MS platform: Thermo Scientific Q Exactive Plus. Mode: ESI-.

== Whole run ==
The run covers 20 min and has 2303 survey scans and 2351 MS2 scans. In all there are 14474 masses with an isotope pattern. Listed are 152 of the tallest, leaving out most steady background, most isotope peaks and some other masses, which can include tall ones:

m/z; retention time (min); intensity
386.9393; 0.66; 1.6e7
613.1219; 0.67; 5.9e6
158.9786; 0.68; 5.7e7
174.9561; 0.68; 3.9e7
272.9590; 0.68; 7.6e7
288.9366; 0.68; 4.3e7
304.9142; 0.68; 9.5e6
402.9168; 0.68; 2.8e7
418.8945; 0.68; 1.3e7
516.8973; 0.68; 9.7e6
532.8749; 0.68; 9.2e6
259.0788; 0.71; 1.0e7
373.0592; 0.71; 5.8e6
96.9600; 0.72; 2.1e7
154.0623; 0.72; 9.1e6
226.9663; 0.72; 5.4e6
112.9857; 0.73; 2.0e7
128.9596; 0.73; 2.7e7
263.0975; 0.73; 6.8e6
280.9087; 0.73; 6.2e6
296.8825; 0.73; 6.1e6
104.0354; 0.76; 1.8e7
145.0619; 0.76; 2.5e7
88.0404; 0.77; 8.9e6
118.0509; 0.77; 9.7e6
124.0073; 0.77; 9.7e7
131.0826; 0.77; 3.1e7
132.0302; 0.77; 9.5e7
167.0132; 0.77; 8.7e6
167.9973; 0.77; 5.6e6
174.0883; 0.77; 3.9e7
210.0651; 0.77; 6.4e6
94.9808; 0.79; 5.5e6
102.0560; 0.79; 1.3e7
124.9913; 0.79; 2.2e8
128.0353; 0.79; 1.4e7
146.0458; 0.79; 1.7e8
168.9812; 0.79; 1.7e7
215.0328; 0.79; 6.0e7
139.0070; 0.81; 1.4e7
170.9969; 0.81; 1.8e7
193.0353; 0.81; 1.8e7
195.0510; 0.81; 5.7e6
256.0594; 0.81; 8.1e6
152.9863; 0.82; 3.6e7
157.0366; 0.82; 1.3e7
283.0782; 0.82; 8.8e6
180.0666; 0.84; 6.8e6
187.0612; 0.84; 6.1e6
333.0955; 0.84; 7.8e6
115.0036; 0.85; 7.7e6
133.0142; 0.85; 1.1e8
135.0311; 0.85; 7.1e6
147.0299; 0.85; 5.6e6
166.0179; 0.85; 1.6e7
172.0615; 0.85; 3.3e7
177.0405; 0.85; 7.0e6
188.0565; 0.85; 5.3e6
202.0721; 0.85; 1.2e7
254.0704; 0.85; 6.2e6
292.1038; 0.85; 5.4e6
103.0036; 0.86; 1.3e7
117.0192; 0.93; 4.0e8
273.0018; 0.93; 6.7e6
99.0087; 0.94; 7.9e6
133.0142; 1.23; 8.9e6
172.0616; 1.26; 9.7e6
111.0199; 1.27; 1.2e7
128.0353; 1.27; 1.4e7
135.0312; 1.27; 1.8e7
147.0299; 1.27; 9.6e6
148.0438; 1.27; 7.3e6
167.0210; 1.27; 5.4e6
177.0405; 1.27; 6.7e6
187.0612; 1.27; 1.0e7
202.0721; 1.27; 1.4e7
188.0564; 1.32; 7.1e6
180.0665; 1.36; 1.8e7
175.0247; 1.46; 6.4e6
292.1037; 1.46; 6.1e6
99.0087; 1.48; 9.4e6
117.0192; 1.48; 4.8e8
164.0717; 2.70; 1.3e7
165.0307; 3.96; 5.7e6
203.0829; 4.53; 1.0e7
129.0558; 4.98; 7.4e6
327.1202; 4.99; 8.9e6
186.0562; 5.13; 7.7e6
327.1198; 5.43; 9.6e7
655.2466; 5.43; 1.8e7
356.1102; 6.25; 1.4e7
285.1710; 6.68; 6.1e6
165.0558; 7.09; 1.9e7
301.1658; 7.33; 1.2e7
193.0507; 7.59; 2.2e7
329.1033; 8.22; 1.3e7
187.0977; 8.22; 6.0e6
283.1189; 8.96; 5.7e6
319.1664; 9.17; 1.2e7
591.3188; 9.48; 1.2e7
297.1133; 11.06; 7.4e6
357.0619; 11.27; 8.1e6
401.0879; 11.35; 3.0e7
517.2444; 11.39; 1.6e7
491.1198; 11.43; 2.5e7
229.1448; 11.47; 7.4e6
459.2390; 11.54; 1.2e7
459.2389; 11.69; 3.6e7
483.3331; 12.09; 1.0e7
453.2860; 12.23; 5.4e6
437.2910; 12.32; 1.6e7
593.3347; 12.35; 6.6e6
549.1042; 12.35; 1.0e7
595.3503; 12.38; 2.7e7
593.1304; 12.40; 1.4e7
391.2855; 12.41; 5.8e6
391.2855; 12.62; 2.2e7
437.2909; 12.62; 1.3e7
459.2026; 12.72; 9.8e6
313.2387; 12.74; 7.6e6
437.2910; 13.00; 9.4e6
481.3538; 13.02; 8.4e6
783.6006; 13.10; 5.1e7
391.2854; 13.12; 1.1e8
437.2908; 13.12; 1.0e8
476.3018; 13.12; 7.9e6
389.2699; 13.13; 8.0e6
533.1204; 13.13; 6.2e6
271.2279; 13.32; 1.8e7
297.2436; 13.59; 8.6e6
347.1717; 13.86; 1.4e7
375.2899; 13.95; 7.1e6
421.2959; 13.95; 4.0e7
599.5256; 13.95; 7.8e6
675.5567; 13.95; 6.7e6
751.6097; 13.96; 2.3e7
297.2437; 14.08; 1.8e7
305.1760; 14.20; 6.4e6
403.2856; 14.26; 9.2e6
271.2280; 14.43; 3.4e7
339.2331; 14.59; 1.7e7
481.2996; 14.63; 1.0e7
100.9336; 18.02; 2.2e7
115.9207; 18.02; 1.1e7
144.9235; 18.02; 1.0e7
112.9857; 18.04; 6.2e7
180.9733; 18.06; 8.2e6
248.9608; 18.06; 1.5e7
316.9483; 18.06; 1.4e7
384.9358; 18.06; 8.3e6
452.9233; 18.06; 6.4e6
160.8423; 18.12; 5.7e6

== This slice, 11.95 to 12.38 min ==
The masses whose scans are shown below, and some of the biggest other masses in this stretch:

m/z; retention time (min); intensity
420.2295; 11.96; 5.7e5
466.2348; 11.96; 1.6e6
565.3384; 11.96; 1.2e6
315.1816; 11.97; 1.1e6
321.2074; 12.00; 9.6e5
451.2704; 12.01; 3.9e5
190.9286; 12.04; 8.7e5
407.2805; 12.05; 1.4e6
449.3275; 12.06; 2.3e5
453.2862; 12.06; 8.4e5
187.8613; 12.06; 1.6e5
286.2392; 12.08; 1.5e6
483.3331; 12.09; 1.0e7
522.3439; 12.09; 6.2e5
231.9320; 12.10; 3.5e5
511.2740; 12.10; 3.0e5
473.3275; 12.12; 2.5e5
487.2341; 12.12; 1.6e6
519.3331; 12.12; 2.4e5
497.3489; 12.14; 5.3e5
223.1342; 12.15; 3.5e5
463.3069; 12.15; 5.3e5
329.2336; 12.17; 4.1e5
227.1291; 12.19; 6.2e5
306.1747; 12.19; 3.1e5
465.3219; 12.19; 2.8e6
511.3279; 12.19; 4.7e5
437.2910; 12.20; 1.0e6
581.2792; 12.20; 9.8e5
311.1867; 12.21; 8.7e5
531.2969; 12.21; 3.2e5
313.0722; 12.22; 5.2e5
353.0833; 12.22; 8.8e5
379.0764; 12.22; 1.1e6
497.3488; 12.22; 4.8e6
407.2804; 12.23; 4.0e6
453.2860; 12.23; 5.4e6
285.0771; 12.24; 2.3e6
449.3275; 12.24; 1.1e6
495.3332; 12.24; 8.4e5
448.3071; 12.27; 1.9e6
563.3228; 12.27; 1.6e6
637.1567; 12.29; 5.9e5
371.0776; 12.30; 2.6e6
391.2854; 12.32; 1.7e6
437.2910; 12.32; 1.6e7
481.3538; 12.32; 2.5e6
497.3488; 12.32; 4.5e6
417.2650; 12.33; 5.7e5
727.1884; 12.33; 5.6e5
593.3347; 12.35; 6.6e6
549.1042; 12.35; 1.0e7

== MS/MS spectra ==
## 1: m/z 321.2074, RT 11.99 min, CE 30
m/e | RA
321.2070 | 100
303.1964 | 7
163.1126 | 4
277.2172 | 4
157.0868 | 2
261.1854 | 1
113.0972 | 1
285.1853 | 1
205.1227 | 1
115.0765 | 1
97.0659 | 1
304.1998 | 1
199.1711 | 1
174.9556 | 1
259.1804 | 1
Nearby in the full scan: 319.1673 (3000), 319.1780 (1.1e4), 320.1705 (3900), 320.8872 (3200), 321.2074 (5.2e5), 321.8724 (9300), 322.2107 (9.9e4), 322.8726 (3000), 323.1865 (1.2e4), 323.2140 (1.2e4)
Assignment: Assigned ions: 303.1964 C19H27O3-, 277.2172 C18H29O2-, 163.1126 C11H15O-, 157.0868 C8H13O3-. The ion is C19H29O4-. Confidence 1.00.

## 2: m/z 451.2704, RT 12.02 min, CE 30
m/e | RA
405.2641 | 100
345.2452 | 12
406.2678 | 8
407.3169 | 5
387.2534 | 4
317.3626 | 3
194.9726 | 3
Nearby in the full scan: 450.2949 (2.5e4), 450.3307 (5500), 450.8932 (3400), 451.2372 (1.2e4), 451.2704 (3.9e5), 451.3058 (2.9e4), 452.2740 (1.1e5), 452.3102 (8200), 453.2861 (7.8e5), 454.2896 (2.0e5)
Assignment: Mass differences fit CH2O2 to 405.2641. The ion is C25H39O7-. Confidence 0.98. Likely class: Steroids and steroid derivatives. This scan alone may not settle the call.

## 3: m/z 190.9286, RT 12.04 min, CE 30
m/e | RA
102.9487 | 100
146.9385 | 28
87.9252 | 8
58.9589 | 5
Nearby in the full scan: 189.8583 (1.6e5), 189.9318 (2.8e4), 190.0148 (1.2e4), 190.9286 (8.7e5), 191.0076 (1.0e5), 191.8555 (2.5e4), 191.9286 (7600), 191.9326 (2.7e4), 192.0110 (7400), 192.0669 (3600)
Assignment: Likely inorganic or metal-containing ion. Confidence 0.80.

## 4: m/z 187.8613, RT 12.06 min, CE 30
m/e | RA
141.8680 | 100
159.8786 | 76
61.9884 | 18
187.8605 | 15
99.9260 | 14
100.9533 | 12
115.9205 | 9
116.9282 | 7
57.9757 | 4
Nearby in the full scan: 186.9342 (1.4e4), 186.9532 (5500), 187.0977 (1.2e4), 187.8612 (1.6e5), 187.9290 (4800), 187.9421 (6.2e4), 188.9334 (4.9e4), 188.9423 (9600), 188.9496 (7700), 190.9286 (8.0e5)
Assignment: Likely inorganic or metal-containing ion. Confidence 0.80.

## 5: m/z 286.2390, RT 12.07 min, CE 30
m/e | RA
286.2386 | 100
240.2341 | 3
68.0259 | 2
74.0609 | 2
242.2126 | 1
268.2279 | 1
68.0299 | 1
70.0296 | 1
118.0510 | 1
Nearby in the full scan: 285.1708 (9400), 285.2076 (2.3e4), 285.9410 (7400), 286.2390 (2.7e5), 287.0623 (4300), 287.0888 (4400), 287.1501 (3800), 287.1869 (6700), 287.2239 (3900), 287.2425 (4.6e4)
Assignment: Mass differences fit H2O to 268.2279, CH2O2 to 240.2341. The ion is C16H32NO3-. Confidence 1.00.

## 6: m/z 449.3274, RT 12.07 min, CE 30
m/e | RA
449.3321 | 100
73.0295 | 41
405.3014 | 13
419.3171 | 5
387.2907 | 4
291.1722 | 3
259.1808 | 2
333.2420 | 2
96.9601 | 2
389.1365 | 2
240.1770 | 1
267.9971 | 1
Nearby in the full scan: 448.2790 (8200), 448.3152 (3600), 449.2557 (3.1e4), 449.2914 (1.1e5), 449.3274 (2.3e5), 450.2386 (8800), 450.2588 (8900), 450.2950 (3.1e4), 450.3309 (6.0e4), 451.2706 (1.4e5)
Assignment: Mass differences fit CH2O to 419.3171. Tentative formulas, best first: C27H45O5-, score 0.94. The first would be C27H46O5 as [M-H]-. Under C27H45O5-: fragments: 419.3171 C26H43O4-, 405.3014 C25H41O4-, 387.2907 C25H39O3-, 73.0295 C3H5O2-.

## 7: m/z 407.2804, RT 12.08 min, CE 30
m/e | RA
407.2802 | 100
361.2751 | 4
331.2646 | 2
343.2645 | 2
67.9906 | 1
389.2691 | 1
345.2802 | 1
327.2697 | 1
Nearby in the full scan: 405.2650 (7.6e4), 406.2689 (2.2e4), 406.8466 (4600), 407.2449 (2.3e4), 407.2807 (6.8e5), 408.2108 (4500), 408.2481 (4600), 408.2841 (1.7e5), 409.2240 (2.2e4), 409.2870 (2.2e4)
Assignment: The ion is C24H39O5-. Confidence 1.00. Likely class: Steroids and steroid derivatives.

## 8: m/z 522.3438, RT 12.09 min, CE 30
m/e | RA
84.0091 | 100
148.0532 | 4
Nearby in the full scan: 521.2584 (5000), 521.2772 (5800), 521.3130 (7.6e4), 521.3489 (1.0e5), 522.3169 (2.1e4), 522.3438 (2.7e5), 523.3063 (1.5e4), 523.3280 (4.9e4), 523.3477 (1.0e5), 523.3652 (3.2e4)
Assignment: Tentative formulas, best first: C29H48NO7-, score 0.87. The first would be C29H49NO7 as [M-H]-.

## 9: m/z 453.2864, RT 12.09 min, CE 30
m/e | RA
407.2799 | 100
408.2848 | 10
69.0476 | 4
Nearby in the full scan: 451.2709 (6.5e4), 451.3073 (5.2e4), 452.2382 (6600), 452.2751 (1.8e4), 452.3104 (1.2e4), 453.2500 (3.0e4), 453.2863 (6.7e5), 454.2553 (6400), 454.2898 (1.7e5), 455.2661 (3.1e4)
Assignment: The ion is C25H41O7-. Confidence 0.99. Likely class: Steroids and steroid derivatives.

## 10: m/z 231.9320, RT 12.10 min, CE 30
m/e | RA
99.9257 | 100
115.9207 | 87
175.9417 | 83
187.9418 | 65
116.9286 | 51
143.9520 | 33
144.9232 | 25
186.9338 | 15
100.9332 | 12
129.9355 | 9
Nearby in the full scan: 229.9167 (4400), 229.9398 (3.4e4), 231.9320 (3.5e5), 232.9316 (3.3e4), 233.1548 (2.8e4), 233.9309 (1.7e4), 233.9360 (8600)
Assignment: Likely inorganic or metal-containing ion. Confidence 0.80.

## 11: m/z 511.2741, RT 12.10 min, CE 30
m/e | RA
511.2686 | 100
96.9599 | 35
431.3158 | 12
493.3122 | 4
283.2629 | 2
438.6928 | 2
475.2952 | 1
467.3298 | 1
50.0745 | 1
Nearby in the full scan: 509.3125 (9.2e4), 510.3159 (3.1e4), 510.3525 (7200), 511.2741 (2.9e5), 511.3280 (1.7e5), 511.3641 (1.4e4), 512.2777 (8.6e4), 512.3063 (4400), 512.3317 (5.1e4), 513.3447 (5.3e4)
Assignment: Mass differences fit SO3 to 431.3158. Tentative formulas, best first: C27H43O7S-, score 0.43.

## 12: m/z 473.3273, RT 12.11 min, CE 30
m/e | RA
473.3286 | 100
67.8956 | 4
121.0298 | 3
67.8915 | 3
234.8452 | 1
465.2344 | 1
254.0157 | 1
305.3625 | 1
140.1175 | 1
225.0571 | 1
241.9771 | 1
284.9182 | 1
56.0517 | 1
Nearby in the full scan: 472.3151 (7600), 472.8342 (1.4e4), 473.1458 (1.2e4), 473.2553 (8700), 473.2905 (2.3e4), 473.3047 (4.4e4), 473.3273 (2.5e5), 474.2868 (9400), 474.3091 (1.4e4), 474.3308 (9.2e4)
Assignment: Ion formula probably C29H45O5-.

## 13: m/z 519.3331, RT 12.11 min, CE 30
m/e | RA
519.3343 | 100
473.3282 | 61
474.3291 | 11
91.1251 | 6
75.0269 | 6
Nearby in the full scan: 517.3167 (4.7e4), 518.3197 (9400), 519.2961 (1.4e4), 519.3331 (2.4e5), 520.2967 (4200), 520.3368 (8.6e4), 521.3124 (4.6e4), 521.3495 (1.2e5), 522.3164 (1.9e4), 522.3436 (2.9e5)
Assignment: The ion is C30H47O7-. Confidence 0.92.

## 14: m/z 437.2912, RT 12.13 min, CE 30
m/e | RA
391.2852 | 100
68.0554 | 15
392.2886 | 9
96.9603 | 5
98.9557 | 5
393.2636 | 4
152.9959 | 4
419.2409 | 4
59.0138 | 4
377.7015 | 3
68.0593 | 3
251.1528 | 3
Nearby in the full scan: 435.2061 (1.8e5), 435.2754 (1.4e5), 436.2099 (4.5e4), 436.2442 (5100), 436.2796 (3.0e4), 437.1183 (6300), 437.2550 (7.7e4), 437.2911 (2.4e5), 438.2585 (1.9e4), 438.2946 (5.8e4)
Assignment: Mass differences fit CH2O2 to 391.2852. The ion is C25H41O6-. Confidence 0.98. Likely class: Steroids and steroid derivatives. This scan alone may not settle the call.

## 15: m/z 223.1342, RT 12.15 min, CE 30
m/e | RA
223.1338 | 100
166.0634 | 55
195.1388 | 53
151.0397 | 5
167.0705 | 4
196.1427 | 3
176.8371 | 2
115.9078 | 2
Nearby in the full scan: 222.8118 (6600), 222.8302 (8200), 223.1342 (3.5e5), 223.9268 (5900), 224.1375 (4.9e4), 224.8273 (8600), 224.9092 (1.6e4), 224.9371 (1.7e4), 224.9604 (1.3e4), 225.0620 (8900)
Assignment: Likely formula C13H20O3 ([M-H]-, ion C13H19O3-). Confidence 0.99.

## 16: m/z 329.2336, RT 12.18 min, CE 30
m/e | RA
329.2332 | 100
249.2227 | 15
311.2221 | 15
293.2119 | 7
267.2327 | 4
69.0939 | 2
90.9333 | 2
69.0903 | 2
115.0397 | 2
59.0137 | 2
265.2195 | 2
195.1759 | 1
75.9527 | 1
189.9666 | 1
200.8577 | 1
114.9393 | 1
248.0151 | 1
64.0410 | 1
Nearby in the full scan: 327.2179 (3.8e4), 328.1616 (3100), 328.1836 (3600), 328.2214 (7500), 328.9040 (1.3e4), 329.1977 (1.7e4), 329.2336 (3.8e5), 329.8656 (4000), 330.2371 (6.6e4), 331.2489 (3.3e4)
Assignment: Likely formula C18H34O5 ([M-H]-, ion C18H33O5-). Confidence 0.95. Likely class: Fatty Acyls.

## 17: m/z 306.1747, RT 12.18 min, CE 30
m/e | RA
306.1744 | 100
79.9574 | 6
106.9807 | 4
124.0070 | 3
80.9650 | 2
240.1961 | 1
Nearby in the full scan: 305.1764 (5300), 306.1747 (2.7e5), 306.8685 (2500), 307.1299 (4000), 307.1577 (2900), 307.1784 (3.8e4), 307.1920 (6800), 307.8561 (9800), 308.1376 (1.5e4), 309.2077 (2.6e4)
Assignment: Likely Tau-C12:0, CCCCCCCCCCCC(=O)NCCS(=O)(=O)O or a close isomer (C14H29NO4S, [M-H]-). Confidence 0.78. Likely class: Fatty Acyls.
Ranked candidates for C14H29NO4S [M-H]-: Tau-C12:0, CCCCCCCCCCCC(=O)NCCS(=O)(=O)O, p=0.47; other, p=0.53

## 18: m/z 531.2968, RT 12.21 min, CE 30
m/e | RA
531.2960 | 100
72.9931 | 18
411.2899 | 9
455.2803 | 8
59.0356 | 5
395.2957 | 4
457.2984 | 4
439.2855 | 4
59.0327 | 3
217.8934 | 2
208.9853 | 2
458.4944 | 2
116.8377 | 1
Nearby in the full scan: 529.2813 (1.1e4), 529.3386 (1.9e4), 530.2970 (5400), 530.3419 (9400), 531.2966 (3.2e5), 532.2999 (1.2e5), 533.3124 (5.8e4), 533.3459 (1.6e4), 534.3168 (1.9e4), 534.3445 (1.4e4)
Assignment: Ion formula probably C30H43O8-. Confidence 0.79.

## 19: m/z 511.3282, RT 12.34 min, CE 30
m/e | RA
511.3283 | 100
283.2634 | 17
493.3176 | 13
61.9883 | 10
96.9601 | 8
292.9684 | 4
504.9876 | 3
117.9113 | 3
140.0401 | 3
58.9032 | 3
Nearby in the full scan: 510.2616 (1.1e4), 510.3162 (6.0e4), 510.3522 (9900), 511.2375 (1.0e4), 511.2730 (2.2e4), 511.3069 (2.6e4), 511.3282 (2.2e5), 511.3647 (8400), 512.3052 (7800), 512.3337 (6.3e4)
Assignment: Mass differences fit H2O to 493.3176. Ion formula probably C28H47O8-. This scan alone may not settle the call.

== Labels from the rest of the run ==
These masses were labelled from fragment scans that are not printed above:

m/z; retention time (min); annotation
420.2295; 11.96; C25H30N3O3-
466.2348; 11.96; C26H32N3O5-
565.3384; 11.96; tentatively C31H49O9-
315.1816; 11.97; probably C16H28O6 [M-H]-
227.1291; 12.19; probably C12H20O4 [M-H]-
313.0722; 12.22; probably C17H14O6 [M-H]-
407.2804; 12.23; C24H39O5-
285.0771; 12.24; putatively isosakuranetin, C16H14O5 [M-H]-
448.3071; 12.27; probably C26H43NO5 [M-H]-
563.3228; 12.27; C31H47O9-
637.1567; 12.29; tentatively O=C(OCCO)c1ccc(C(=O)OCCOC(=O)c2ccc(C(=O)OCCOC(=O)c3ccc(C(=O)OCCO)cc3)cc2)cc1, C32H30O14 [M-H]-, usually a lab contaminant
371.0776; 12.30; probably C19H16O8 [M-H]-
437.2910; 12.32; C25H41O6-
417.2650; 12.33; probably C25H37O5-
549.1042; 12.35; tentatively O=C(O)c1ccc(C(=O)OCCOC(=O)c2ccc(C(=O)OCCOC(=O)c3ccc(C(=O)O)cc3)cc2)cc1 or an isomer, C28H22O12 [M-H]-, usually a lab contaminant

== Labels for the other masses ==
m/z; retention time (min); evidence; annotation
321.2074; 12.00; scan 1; C19H29O4-
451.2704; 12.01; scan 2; probably C25H39O7-
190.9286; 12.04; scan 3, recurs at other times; probably an inorganic or metal-containing ion (perhaps background, or a peak's tail)
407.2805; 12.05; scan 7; C24H39O5-
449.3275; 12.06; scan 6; unknown
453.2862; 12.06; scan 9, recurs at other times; C25H41O7- (perhaps background, or a peak's tail)
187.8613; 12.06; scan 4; probably an inorganic or metal-containing ion
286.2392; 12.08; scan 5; C16H32NO3-
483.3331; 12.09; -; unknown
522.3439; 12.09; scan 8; unknown
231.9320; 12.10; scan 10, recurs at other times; probably an inorganic or metal-containing ion (perhaps background, or a peak's tail)
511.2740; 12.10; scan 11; unknown
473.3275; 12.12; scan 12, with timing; C29H45O5-, probably an in-source fragment of the molecule that gives 519.3331 (C30H47O7-)
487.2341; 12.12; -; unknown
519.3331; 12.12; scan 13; C30H47O7-
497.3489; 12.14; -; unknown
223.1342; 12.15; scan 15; probably C13H20O3 [M-H]-
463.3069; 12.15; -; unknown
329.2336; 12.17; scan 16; probably C18H34O5 [M-H]-
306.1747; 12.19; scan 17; likely Tau-C12:0 or an isomer, C14H29NO4S [M-H]-
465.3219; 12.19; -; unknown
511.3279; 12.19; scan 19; tentatively C28H47O8-
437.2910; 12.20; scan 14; probably C25H41O6-
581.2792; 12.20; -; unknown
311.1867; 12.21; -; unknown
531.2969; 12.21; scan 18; tentatively C30H43O8-
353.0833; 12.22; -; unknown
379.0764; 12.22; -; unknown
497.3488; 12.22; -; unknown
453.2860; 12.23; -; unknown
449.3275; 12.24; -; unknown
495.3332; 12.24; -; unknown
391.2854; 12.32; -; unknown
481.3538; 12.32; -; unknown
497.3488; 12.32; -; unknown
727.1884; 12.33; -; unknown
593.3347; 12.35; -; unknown